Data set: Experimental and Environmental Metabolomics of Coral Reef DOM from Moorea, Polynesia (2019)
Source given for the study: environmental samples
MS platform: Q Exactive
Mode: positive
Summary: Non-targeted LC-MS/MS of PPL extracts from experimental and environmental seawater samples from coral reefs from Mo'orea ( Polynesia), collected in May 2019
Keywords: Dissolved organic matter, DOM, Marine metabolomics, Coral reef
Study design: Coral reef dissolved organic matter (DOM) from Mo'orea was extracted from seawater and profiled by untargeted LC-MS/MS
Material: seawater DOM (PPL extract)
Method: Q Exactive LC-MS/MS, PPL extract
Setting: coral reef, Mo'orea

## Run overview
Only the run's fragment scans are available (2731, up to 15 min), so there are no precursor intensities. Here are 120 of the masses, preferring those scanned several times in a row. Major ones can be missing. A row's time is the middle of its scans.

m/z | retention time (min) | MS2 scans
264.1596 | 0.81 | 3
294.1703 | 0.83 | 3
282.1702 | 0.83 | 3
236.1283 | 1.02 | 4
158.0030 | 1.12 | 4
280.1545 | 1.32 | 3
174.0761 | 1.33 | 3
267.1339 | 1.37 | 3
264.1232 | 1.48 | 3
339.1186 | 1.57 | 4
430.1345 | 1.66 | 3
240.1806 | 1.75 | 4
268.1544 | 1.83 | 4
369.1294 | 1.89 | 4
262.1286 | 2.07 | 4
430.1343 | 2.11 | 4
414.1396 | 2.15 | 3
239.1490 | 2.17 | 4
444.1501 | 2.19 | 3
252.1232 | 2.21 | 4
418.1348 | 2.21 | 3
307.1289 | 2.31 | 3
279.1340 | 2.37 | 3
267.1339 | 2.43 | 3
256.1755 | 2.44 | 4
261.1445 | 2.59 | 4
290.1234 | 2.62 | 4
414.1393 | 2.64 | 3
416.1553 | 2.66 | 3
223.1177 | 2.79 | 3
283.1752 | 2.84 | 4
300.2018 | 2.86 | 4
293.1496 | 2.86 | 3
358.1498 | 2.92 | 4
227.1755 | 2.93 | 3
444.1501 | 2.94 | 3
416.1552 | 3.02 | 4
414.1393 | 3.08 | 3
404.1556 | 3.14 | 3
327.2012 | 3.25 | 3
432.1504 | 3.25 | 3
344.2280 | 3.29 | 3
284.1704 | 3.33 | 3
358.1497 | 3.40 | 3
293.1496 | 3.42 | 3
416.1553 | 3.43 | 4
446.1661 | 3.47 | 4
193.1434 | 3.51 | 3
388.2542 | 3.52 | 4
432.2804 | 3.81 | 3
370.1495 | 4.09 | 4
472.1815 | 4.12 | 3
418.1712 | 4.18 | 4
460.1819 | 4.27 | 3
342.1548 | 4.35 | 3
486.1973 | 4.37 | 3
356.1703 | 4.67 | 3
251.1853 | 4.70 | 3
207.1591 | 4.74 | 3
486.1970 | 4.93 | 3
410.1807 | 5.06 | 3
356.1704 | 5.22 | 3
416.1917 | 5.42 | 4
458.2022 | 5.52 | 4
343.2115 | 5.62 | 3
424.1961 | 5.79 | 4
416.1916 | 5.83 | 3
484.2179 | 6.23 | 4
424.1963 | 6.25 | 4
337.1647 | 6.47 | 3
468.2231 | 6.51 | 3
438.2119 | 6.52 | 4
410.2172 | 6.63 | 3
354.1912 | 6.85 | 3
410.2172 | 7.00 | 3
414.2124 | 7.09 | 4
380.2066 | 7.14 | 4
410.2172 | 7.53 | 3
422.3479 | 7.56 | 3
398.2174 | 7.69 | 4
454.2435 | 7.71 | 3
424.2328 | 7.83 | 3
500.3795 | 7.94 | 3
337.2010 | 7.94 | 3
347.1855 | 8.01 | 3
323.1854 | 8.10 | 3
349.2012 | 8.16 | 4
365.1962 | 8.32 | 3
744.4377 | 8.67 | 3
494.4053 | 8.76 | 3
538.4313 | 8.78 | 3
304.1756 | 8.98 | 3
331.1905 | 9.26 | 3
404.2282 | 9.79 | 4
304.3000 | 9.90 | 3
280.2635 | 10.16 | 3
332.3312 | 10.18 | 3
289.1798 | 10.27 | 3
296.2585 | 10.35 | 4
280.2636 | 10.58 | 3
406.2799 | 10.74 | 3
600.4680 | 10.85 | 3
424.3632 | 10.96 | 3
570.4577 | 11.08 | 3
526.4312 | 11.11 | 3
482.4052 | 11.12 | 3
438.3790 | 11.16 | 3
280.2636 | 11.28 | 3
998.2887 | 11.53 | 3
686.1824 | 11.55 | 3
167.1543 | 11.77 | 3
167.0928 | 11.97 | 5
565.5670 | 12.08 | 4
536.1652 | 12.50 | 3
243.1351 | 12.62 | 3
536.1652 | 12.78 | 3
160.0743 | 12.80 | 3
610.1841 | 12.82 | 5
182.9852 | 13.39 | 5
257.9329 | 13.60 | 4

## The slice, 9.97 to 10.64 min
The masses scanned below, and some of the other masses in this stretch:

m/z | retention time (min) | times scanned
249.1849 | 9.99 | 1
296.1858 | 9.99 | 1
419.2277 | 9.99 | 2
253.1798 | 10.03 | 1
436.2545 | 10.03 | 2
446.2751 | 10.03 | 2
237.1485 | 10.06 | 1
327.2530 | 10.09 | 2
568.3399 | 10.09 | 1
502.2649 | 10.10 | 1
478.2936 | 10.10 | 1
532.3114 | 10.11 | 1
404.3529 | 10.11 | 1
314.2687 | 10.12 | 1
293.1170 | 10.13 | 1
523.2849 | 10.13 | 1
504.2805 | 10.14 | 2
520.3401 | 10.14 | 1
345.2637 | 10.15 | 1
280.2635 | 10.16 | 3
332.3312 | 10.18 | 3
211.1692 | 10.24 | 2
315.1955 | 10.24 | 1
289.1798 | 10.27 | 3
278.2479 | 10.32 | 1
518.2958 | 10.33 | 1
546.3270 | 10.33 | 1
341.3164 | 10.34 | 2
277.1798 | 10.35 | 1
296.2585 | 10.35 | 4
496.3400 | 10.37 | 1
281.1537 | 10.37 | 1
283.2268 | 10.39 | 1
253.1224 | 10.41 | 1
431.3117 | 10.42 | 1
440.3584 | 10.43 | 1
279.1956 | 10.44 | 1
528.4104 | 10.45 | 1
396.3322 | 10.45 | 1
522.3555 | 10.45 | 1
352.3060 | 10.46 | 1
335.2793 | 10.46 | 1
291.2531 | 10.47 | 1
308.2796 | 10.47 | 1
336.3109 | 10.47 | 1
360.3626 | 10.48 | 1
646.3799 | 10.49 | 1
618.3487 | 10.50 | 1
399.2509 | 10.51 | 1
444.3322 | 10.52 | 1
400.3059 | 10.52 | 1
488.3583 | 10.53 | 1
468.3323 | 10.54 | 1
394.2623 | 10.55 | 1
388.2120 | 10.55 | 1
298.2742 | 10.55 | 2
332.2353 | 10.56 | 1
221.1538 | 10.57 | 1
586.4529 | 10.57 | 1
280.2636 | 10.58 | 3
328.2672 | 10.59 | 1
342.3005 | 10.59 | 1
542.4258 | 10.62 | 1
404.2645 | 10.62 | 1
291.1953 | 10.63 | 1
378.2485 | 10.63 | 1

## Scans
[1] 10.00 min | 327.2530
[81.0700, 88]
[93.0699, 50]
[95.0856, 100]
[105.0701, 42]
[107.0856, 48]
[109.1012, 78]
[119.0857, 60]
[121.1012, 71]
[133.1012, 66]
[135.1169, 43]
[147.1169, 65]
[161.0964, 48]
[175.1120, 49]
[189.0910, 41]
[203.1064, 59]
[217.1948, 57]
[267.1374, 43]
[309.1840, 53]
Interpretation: Tentatively the lipid MG 16:2 (C19H34O4, [M+H]+).
Assigned peaks:
- 217.1948 = C16H25+
- 175.1120 = C12H15O+
- 161.0964 = C11H13O+
- 147.1169 = C11H15+
- 135.1169 = C10H15+
- 133.1012 = C10H13+
- 121.1012 = C9H13+
- 119.0857 = C9H11+
- 109.1012 = C8H13+
- 107.0856 = C8H11+
- 105.0701 = C8H9+
- 95.0856 = C7H11+
- 93.0699 = C7H9+
- 81.0700 = C6H9+

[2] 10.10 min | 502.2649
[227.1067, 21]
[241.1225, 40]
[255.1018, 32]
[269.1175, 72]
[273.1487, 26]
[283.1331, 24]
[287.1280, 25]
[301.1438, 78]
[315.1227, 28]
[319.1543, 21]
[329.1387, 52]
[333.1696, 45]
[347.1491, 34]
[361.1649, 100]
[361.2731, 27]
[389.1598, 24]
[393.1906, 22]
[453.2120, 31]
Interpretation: Ion C24H40NO10+, likely [M+NH4]+ of C24H36O10; structure open. Some main peaks are unassigned, so the spectrum may be mixed.

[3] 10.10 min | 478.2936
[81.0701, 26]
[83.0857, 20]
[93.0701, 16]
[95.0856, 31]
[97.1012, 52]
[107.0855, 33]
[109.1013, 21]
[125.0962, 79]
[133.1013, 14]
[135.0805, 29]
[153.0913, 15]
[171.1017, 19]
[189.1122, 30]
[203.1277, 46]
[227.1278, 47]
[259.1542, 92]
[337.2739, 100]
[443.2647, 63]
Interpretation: LPE 18:2, C23H44NO7P, [M+H]+; lysophosphatidylethanolamine by its class-specific fragments.
Assigned peaks:
- 337.2739 = C21H37O3+
- 227.1278 = C12H19O4+
- 203.1277 = C10H19O4+
- 189.1122 = C9H17O4+
- 171.1017 = C9H15O3+
- 153.0913 = C9H13O2+
- 135.0805 = C9H11O+
- 133.1013 = C10H13+
- 125.0962 = C8H13O+
- 109.1013 = C8H13+
- 107.0855 = C8H11+
- 97.1012 = C7H13+
- 95.0856 = C7H11+
- 93.0701 = C7H9+
- 83.0857 = C6H11+
- 81.0701 = C6H9+

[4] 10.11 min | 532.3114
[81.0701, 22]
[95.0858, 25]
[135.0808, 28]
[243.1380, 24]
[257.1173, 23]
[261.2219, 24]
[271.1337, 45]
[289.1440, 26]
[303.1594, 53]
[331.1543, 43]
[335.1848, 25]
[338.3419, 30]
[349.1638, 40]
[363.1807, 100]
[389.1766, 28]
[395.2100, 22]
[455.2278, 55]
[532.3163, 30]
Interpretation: Ion formula probably C26H46NO10+. A better scan would help confirm this.
Assigned peaks:
- 532.3163 = C26H46NO10+ precursor
- 455.2278 = C23H35O9+
- 338.3419 = C22H44NO+
- 289.1440 = C17H21O4+
- 271.1337 = C17H19O3+
- 261.2219 = C18H29O+
- 257.1173 = C16H17O3+
- 243.1380 = C16H19O2+
- 135.0808 = C9H11O+
- 95.0858 = C7H11+
- 81.0701 = C6H9+

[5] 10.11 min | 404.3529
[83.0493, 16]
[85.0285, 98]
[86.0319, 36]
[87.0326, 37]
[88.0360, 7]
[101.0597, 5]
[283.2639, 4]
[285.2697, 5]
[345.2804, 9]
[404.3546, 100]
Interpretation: Low-mass fragments fit 101.0597 C5H9O2+, 85.0285 C4H5O2+, 83.0493 C5H7O+. Formula: undetermined. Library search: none.

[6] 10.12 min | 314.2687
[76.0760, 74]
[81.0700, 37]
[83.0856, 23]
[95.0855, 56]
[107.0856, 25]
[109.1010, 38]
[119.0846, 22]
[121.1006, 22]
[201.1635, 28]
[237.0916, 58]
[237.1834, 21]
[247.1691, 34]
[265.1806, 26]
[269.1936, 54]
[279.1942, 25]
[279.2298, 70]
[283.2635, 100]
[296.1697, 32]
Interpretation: The ion is C18H36NO3+.

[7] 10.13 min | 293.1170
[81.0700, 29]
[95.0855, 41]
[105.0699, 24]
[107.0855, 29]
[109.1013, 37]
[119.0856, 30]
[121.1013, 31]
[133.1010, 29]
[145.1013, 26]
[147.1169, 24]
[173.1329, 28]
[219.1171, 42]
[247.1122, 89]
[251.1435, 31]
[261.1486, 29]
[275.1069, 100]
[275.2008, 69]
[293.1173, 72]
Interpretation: The ion is C19H17O3+.

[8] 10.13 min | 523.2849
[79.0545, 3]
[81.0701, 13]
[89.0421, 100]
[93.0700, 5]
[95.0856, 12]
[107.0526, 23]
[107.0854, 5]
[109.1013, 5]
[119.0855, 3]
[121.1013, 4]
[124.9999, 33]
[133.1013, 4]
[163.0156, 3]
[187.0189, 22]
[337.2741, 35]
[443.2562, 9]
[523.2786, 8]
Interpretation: Low-mass fragments fit 109.1013 C8H13+, 95.0856 C7H11+, 93.0700 C7H9+, 81.0701 C6H9+. Formula: undetermined. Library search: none.

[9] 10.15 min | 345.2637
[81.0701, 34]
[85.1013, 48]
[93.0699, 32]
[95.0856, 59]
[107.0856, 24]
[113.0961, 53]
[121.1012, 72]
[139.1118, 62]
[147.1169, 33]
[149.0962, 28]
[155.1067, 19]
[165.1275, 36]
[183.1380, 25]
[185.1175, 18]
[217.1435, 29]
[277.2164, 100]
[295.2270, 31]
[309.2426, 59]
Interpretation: Tentatively the lipid FA 18:1;O3 methyl ester (C19H36O5, [M+H]+).
Assigned peaks:
- 309.2426 = C19H33O3+ (loss of 2 H2O)
- 295.2270 = C18H31O3+
- 277.2164 = C18H29O2+
- 217.1435 = C11H21O4+
- 185.1175 = C10H17O3+
- 183.1380 = C11H19O2+
- 165.1275 = C11H17O+
- 155.1067 = C9H15O2+
- 149.0962 = C10H13O+
- 147.1169 = C11H15+
- 139.1118 = C9H15O+
- 121.1012 = C9H13+
- 113.0961 = C7H13O+
- 107.0856 = C8H11+
- 95.0856 = C7H11+
- 93.0699 = C7H9+
- 85.1013 = C6H13+
- 81.0701 = C6H9+

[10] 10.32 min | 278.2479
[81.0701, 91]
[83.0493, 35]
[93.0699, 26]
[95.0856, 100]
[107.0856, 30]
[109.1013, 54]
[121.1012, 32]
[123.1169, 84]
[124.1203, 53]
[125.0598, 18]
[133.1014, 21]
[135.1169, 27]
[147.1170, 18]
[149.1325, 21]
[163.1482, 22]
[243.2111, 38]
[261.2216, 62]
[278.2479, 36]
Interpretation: The ion is C18H32NO+.
Assigned peaks:
- 278.2479 = C18H32NO+ precursor
- 261.2216 = C18H29O+ (loss of NH3)
- 243.2111 = C18H27+ (loss of H2O + NH3)
- 163.1482 = C12H19+
- 149.1325 = C11H17+
- 147.1170 = C11H15+
- 135.1169 = C10H15+
- 133.1014 = C10H13+
- 123.1169 = C9H15+
- 121.1012 = C9H13+
- 109.1013 = C8H13+
- 107.0856 = C8H11+
- 95.0856 = C7H11+
- 93.0699 = C7H9+
- 83.0493 = C5H7O+
- 81.0701 = C6H9+

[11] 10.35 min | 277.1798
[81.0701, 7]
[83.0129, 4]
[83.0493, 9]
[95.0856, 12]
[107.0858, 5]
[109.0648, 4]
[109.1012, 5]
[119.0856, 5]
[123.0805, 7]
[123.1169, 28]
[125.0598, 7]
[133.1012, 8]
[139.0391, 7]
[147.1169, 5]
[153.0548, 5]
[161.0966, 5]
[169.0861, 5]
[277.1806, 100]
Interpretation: The ion is C17H25O3+.
Assigned peaks:
- 277.1806 = C17H25O3+ precursor
- 169.0861 = C9H13O3+
- 161.0966 = C11H13O+
- 153.0548 = C8H9O3+
- 147.1169 = C11H15+
- 139.0391 = C7H7O3+
- 133.1012 = C10H13+
- 125.0598 = C7H9O2+
- 123.1169 = C9H15+
- 123.0805 = C8H11O+
- 119.0856 = C9H11+
- 109.1012 = C8H13+
- 109.0648 = C7H9O+
- 107.0858 = C8H11+
- 95.0856 = C7H11+
- 83.0493 = C5H7O+
- 83.0129 = C4H3O2+
- 81.0701 = C6H9+

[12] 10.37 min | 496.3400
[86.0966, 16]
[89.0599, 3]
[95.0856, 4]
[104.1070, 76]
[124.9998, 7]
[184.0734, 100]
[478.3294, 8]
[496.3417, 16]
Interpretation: LPC 16:0, C24H50NO7P, [M+H]+; lysophosphatidylcholine by its class-specific fragments.
Assigned peaks:
- 496.3417 = C24H51NO7P+ precursor
- 478.3294 = C24H49NO6P+ (loss of H2O)
- 184.0734 = C5H15NO4P+
- 124.9998 = C2H6O4P+
- 104.1070 = C5H14NO+
- 86.0966 = C5H12N+

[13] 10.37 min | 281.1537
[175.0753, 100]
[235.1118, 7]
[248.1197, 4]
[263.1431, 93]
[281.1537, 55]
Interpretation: Ion C19H21O2+, likely [M+H]+ of C19H20O2; structure open.
Assigned peaks:
- 281.1537 = C19H21O2+ precursor
- 263.1431 = C19H19O+ (loss of H2O)
- 235.1118 = C17H15O+ (loss of C2H6O)
- 175.0753 = C11H11O2+

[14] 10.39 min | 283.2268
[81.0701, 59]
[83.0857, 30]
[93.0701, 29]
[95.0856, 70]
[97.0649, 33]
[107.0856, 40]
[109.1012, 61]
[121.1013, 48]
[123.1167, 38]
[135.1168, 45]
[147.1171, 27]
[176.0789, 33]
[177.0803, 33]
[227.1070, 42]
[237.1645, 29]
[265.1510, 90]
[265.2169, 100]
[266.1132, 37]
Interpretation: The ion is C17H31O3+.
Assigned peaks:
- 265.2169 = C17H29O2+ (loss of H2O)
- 147.1171 = C11H15+
- 135.1168 = C10H15+
- 123.1167 = C9H15+
- 121.1013 = C9H13+
- 109.1012 = C8H13+
- 107.0856 = C8H11+
- 97.0649 = C6H9O+
- 95.0856 = C7H11+
- 93.0701 = C7H9+
- 83.0857 = C6H11+
- 81.0701 = C6H9+

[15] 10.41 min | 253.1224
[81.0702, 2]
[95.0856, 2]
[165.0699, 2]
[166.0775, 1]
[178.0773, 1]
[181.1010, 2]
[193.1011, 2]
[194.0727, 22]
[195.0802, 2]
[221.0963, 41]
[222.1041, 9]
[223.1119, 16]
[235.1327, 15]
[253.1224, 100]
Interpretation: The ion is C17H17O2+.
Assigned peaks:
- 253.1224 = C17H17O2+ precursor
- 223.1119 = C16H15O+ (loss of CH2O)
- 222.1041 = C16H14O+•
- 221.0963 = C16H13O+ (loss of CH4O)
- 195.0802 = C14H11O+ (loss of C3H6O)
- 194.0727 = C14H10O+•
- 181.1010 = C14H13+ (loss of C3H4O2)
- 165.0699 = C13H9+ (loss of C4H8O2)
- 95.0856 = C7H11+

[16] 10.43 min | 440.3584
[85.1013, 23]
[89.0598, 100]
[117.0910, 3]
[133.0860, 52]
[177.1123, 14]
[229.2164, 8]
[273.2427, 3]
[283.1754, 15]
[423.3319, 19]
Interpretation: Ion C22H50NO7+, likely [M+NH4]+ of C22H46O7; structure open.
Assigned peaks:
- 423.3319 = C22H47O7+ (loss of NH3)
- 283.1754 = C12H27O7+
- 229.2164 = C14H29O2+
- 177.1123 = C8H17O4+
- 133.0860 = C6H13O3+
- 89.0598 = C4H9O2+
- 85.1013 = C6H13+
Possible structures for C22H46O7 [M+NH4]+ (probability):
- CCCCCCCCCCOCCOCCOCCOCCOCCOCCO, p=45%
- CC(C)CCCCCCCOCCOCCOCCOCCOCCOCCO, p=6%
- not listed, p=49%

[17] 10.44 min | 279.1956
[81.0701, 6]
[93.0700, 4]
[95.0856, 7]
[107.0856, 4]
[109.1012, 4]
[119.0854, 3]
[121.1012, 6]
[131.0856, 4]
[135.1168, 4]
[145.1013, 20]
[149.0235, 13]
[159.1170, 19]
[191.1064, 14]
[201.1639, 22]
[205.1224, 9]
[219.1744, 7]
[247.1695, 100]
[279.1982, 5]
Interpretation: The ion is C17H27O3+.
Assigned peaks:
- 279.1982 = C17H27O3+ precursor
- 247.1695 = C16H23O2+ (loss of CH4O)
- 219.1744 = C15H23O+ (loss of C2H4O2)
- 205.1224 = C13H17O2+ (loss of C4H10O)
- 201.1639 = C15H21+ (loss of C2H6O3)
- 191.1064 = C12H15O2+ (loss of C5H12O)
- 159.1170 = C12H15+
- 145.1013 = C11H13+
- 131.0856 = C10H11+
- 121.1012 = C9H13+
- 95.0856 = C7H11+
- 81.0701 = C6H9+

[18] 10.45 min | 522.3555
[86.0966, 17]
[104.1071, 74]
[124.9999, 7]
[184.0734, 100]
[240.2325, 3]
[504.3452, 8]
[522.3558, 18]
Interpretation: Lipid: LPC 18:1 (C26H52NO7P, [M+H]+).
Assigned peaks:
- 522.3558 = C26H53NO7P+ precursor
- 504.3452 = C26H51NO6P+ (loss of H2O)
- 184.0734 = C5H15NO4P+
- 124.9999 = C2H6O4P+
- 104.1071 = C5H14NO+
- 86.0966 = C5H12N+

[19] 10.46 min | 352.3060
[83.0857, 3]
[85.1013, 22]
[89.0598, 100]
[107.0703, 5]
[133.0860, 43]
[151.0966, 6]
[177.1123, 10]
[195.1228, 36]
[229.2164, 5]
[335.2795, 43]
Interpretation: Ion C18H42NO5+, likely [M+NH4]+ of C18H38O5; structure open.
Assigned peaks:
- 335.2795 = C18H39O5+ (loss of NH3)
- 195.1228 = C8H19O5+
- 151.0966 = C6H15O4+
- 107.0703 = C4H11O3+
- 85.1013 = C6H13+
Possible structures for C18H38O5 [M+NH4]+ (probability):
- 2-[2-[2-(2-decoxyethoxy)ethoxy]ethoxy]ethanol, CCCCCCCCCCOCCOCCOCCOCCO, p=37%
- 2-[2-[2-[2-(8-methylnonoxy)ethoxy]ethoxy]ethoxy]ethanol, CC(C)CCCCCCCOCCOCCOCCOCCO, p=5%
- not listed, p=58%

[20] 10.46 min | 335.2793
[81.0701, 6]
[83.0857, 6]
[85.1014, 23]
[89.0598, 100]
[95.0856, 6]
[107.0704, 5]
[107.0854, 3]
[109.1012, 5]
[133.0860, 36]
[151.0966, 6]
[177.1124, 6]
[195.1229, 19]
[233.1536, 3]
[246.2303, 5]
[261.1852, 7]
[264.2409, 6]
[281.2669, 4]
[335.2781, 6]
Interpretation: Comes out with scan 19, and the two masses fit one molecule, C18H38O5, as [M+NH4]+ there and [M+H]+ here. That would make the ion C18H39O5+.
Assigned peaks:
- 335.2781 = C18H39O5+ precursor
- 195.1229 = C8H19O5+
- 151.0966 = C6H15O4+
- 109.1012 = C8H13+
- 107.0704 = C4H11O3+
- 95.0856 = C7H11+
- 85.1014 = C6H13+
- 83.0857 = C6H11+
- 81.0701 = C6H9+

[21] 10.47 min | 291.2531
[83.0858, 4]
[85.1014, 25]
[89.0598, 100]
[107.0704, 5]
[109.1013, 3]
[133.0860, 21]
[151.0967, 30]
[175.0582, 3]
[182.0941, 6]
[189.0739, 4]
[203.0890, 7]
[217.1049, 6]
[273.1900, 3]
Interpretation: Ion C16H35O4+, likely [M+H]+ of C16H34O4; structure open.
Assigned peaks:
- 151.0967 = C6H15O4+
- 107.0704 = C4H11O3+
- 85.1014 = C6H13+

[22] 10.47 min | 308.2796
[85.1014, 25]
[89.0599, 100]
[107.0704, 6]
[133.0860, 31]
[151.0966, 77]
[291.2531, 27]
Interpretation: Appears at about the same time as scan 21, and together they fit one molecule, C16H34O4, as [M+H]+ there and [M+NH4]+ here. Tentatively 2-[2-(2-decoxyethoxy)ethoxy]ethanol, CCCCCCCCCCOCCOCCOCCO or a related isomer (C16H34O4, [M+NH4]+). Class: Organooxygen compounds.
Assigned peaks:
- 291.2531 = C16H35O4+ (loss of NH3)
- 151.0966 = C6H15O4+
- 107.0704 = C4H11O3+
- 85.1014 = C6H13+

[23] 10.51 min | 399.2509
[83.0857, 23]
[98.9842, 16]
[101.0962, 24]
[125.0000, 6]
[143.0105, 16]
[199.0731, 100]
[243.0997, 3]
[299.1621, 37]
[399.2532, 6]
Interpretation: Level 2: Tri(butoxyethyl)phosphate | C18H39O7P | [M+H]+ | CCCCOCCOP(=O)(OCCOCCCC)OCCOCCCC.
Assigned peaks:
- 399.2532 = C18H40O7P+ precursor
- 299.1621 = C12H28O6P+ from *OP(=O)(OCCOCCCC)OCCOCCCC
- 243.0997 = C8H20O6P+
- 199.0731 = C6H16O5P+
- 143.0105 = C2H8O5P+
- 125.0000 = C2H6O4P+
- 101.0962 = C6H13O+ from *CCOCCCC
- 98.9842 = H4O4P+
- 83.0857 = C6H11+

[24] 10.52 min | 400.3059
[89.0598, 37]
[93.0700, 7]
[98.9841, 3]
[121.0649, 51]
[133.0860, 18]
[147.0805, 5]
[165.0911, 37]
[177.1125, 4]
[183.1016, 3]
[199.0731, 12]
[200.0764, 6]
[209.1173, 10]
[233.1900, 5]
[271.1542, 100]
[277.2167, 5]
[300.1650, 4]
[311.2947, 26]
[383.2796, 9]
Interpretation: The ion is C22H42NO5+.
Assigned peaks:
- 383.2796 = C22H39O5+ (loss of NH3)
- 311.2947 = C20H39O2+ (loss of C2H3NO3)
- 271.1542 = C14H23O5+
- 209.1173 = C12H17O3+
- 165.0911 = C10H13O2+
- 147.0805 = C10H11O+
- 121.0649 = C8H9O+
- 93.0700 = C7H9+

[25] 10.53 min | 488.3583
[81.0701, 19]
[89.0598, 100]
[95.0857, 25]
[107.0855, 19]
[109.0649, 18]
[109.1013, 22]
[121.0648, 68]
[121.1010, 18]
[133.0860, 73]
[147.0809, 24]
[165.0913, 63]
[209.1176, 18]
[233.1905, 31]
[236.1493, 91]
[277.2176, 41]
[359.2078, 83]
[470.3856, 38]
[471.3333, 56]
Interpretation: The ion is C26H50NO7+. Class: Benzene and substituted derivatives.
Assigned peaks:
- 471.3333 = C26H47O7+ (loss of NH3)
- 359.2078 = C18H31O7+
- 236.1493 = C10H22NO5+
- 233.1905 = C16H25O+
- 209.1176 = C12H17O3+
- 165.0913 = C10H13O2+
- 147.0809 = C10H11O+
- 121.1010 = C9H13+
- 121.0648 = C8H9O+
- 109.1013 = C8H13+
- 109.0649 = C7H9O+
- 107.0855 = C8H11+
- 95.0857 = C7H11+
- 81.0701 = C6H9+

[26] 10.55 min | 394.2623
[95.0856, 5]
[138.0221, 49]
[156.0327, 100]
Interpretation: Ion C19H40NO5S+, likely [M+H]+ of C19H39NO5S; structure open.
Assigned peaks:
- 156.0327 = C3H10NO4S+
- 138.0221 = C3H8NO3S+
- 95.0856 = C7H11+
Possible structures for C19H39NO5S [M+H]+ (probability):
- CCCCCCCCCCCCCCCC(=O)NCC(O)CS(=O)(=O)O (in silico), p=10%
- CCCCCCCCCCCCCCCC(=O)NC(CO)CS(=O)(=O)O (in silico), p=3%
- not listed, p=87%

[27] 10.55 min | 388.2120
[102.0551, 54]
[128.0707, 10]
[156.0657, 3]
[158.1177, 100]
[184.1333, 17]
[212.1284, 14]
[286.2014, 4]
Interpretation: Ion formula probably C22H30NO5+.
Assigned peaks:
- 212.1284 = C11H18NO3+
- 184.1333 = C10H18NO2+
- 158.1177 = C8H16NO2+
- 128.0707 = C6H10NO2+
- 102.0551 = C4H8NO2+

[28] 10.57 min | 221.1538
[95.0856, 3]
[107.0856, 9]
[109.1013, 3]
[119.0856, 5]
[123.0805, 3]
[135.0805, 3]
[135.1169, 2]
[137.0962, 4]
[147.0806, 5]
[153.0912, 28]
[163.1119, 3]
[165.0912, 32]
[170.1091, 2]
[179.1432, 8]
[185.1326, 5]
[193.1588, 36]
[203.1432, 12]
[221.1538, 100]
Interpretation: The ion is C14H21O2+.
Assigned peaks:
- 221.1538 = C14H21O2+ precursor
- 203.1432 = C14H19O+ (loss of H2O)
- 193.1588 = C13H21O+ (loss of CO)
- 185.1326 = C14H17+ (loss of 2 H2O)
- 179.1432 = C12H19O+ (loss of C2H2O)
- 165.0912 = C10H13O2+ (loss of C4H8)
- 163.1119 = C11H15O+ (loss of C3H6O)
- 153.0912 = C9H13O2+ (loss of C5H8)
- 147.0806 = C10H11O+ (loss of C4H10O)
- 137.0962 = C9H13O+ (loss of C5H8O)
- 135.1169 = C10H15+ (loss of C4H6O2)
- 135.0805 = C9H11O+ (loss of C5H10O)
- 123.0805 = C8H11O+ (loss of C6H10O)
- 119.0856 = C9H11+
- 109.1013 = C8H13+
- 107.0856 = C8H11+
- 95.0856 = C7H11+

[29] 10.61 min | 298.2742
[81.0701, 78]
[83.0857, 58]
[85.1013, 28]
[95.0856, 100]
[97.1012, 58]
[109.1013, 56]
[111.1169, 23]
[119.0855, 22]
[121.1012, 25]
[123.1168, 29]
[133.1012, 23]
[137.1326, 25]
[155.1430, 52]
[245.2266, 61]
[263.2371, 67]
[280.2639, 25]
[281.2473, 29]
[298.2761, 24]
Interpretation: The ion is C18H36NO2+.
Assigned peaks:
- 298.2761 = C18H36NO2+ precursor
- 281.2473 = C18H33O2+ (loss of NH3)
- 280.2639 = C18H34NO+ (loss of H2O)
- 263.2371 = C18H31O+ (loss of H2O + NH3)
- 245.2266 = C18H29+ (loss of 2 H2O + NH3)
- 155.1430 = C10H19O+
- 137.1326 = C10H17+
- 133.1012 = C10H13+
- 123.1168 = C9H15+
- 121.1012 = C9H13+
- 119.0855 = C9H11+
- 111.1169 = C8H15+
- 109.1013 = C8H13+
- 97.1012 = C7H13+
- 95.0856 = C7H11+
- 85.1013 = C6H13+
- 83.0857 = C6H11+
- 81.0701 = C6H9+

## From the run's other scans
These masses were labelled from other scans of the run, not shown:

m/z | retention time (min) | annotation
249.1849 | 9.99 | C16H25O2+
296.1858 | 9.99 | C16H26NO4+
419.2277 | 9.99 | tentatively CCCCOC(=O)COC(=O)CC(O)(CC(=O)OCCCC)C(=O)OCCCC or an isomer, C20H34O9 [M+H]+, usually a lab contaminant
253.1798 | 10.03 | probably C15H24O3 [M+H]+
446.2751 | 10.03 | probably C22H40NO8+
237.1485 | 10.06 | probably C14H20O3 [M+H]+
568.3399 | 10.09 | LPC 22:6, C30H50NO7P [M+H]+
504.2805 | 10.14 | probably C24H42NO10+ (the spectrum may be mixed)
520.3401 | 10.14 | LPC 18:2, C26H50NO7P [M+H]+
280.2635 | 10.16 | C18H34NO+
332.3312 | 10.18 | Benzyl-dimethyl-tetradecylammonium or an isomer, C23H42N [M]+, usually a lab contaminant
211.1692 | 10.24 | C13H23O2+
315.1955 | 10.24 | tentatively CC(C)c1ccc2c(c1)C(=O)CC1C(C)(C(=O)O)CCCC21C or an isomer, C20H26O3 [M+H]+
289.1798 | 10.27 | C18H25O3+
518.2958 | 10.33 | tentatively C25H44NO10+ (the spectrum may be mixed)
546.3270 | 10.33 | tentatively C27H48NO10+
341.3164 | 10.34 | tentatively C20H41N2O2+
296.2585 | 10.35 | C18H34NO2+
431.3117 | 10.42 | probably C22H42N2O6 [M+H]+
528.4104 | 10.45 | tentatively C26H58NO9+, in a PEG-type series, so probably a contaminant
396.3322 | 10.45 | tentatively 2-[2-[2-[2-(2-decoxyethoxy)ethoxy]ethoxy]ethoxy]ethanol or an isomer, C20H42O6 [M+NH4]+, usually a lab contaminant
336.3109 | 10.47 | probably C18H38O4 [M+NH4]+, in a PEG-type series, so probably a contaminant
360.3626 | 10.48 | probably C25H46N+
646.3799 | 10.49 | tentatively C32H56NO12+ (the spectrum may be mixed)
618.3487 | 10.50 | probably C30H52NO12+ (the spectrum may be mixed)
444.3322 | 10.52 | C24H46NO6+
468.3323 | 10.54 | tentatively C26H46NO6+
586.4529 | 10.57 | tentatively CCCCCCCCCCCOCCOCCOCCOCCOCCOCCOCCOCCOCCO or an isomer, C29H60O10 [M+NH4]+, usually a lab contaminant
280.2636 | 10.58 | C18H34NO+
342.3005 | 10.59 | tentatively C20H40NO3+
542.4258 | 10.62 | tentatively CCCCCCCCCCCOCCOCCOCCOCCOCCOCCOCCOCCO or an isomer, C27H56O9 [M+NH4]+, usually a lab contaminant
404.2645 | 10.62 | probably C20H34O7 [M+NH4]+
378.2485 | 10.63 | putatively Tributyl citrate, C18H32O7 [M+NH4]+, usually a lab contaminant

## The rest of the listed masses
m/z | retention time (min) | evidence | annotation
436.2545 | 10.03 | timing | probably [M+NH4]+ of the molecule that gives 419.2277 (C20H34O9), usually a lab contaminant
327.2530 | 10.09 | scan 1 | tentatively MG 16:2, C19H34O4 [M+H]+
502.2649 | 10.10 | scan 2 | probably C24H36O10 [M+NH4]+ (the spectrum may be mixed)
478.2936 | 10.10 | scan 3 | LPE 18:2, C23H44NO7P [M+H]+
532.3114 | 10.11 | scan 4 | tentatively C26H46NO10+
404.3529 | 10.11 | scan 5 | unknown
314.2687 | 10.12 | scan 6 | probably C18H36NO3+
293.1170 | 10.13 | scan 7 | probably C19H17O3+
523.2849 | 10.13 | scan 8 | unknown
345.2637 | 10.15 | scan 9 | tentatively FA 18:1;O3 methyl ester, C19H36O5 [M+H]+
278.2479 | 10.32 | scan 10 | C18H32NO+
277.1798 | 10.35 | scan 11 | C17H25O3+
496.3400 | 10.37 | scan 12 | LPC 16:0, C24H50NO7P [M+H]+
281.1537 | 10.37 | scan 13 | probably C19H20O2 [M+H]+
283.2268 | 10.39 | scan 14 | C17H31O3+
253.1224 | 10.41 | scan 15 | C17H17O2+
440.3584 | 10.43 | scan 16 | probably C22H46O7 [M+NH4]+, in a PEG-type series, so probably a contaminant
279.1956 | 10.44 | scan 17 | C17H27O3+
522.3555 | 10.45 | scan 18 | LPC 18:1, C26H52NO7P [M+H]+
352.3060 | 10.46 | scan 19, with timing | probably [M+NH4]+ of the molecule that gives 335.2793 (C18H38O5)
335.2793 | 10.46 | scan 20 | probably C18H38O5 [M+H]+
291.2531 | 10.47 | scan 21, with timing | probably [M+H]+ of the molecule that gives 308.2796 (tentatively 2-[2-(2-decoxyethoxy)ethoxy]ethanol or an isomer), usually a lab contaminant
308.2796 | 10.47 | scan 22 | tentatively 2-[2-(2-decoxyethoxy)ethoxy]ethanol or an isomer, C16H34O4 [M+NH4]+, usually a lab contaminant
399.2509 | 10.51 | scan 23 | putatively Tri(butoxyethyl)phosphate, C18H39O7P [M+H]+, usually a lab contaminant
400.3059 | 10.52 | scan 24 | C22H42NO5+
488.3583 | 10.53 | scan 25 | C26H50NO7+
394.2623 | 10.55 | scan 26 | probably C19H39NO5S [M+H]+
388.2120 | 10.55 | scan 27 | tentatively C22H30NO5+
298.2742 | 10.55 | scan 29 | C18H36NO2+
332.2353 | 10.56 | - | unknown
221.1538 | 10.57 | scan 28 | C14H21O2+
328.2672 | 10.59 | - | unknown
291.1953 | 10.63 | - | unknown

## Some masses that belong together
- At 9.99 min, 2 masses probably come from one molecule, tentatively CCCCOC(=O)COC(=O)CC(O)(CC(=O)OCCCC)C(=O)OCCCC or an isomer (C20H34O9), usually a lab contaminant: 419.2277 [M+H]+ and 436.2545 [M+NH4]+.
- At 10.46 min, 2 masses probably come from one molecule, C18H38O5: 335.2793 [M+H]+ and 352.3060 [M+NH4]+.
- At 10.47 min, 2 masses probably come from one molecule, tentatively 2-[2-(2-decoxyethoxy)ethoxy]ethanol or an isomer (C16H34O4), usually a lab contaminant: 308.2796 [M+NH4]+ and 291.2531 [M+H]+.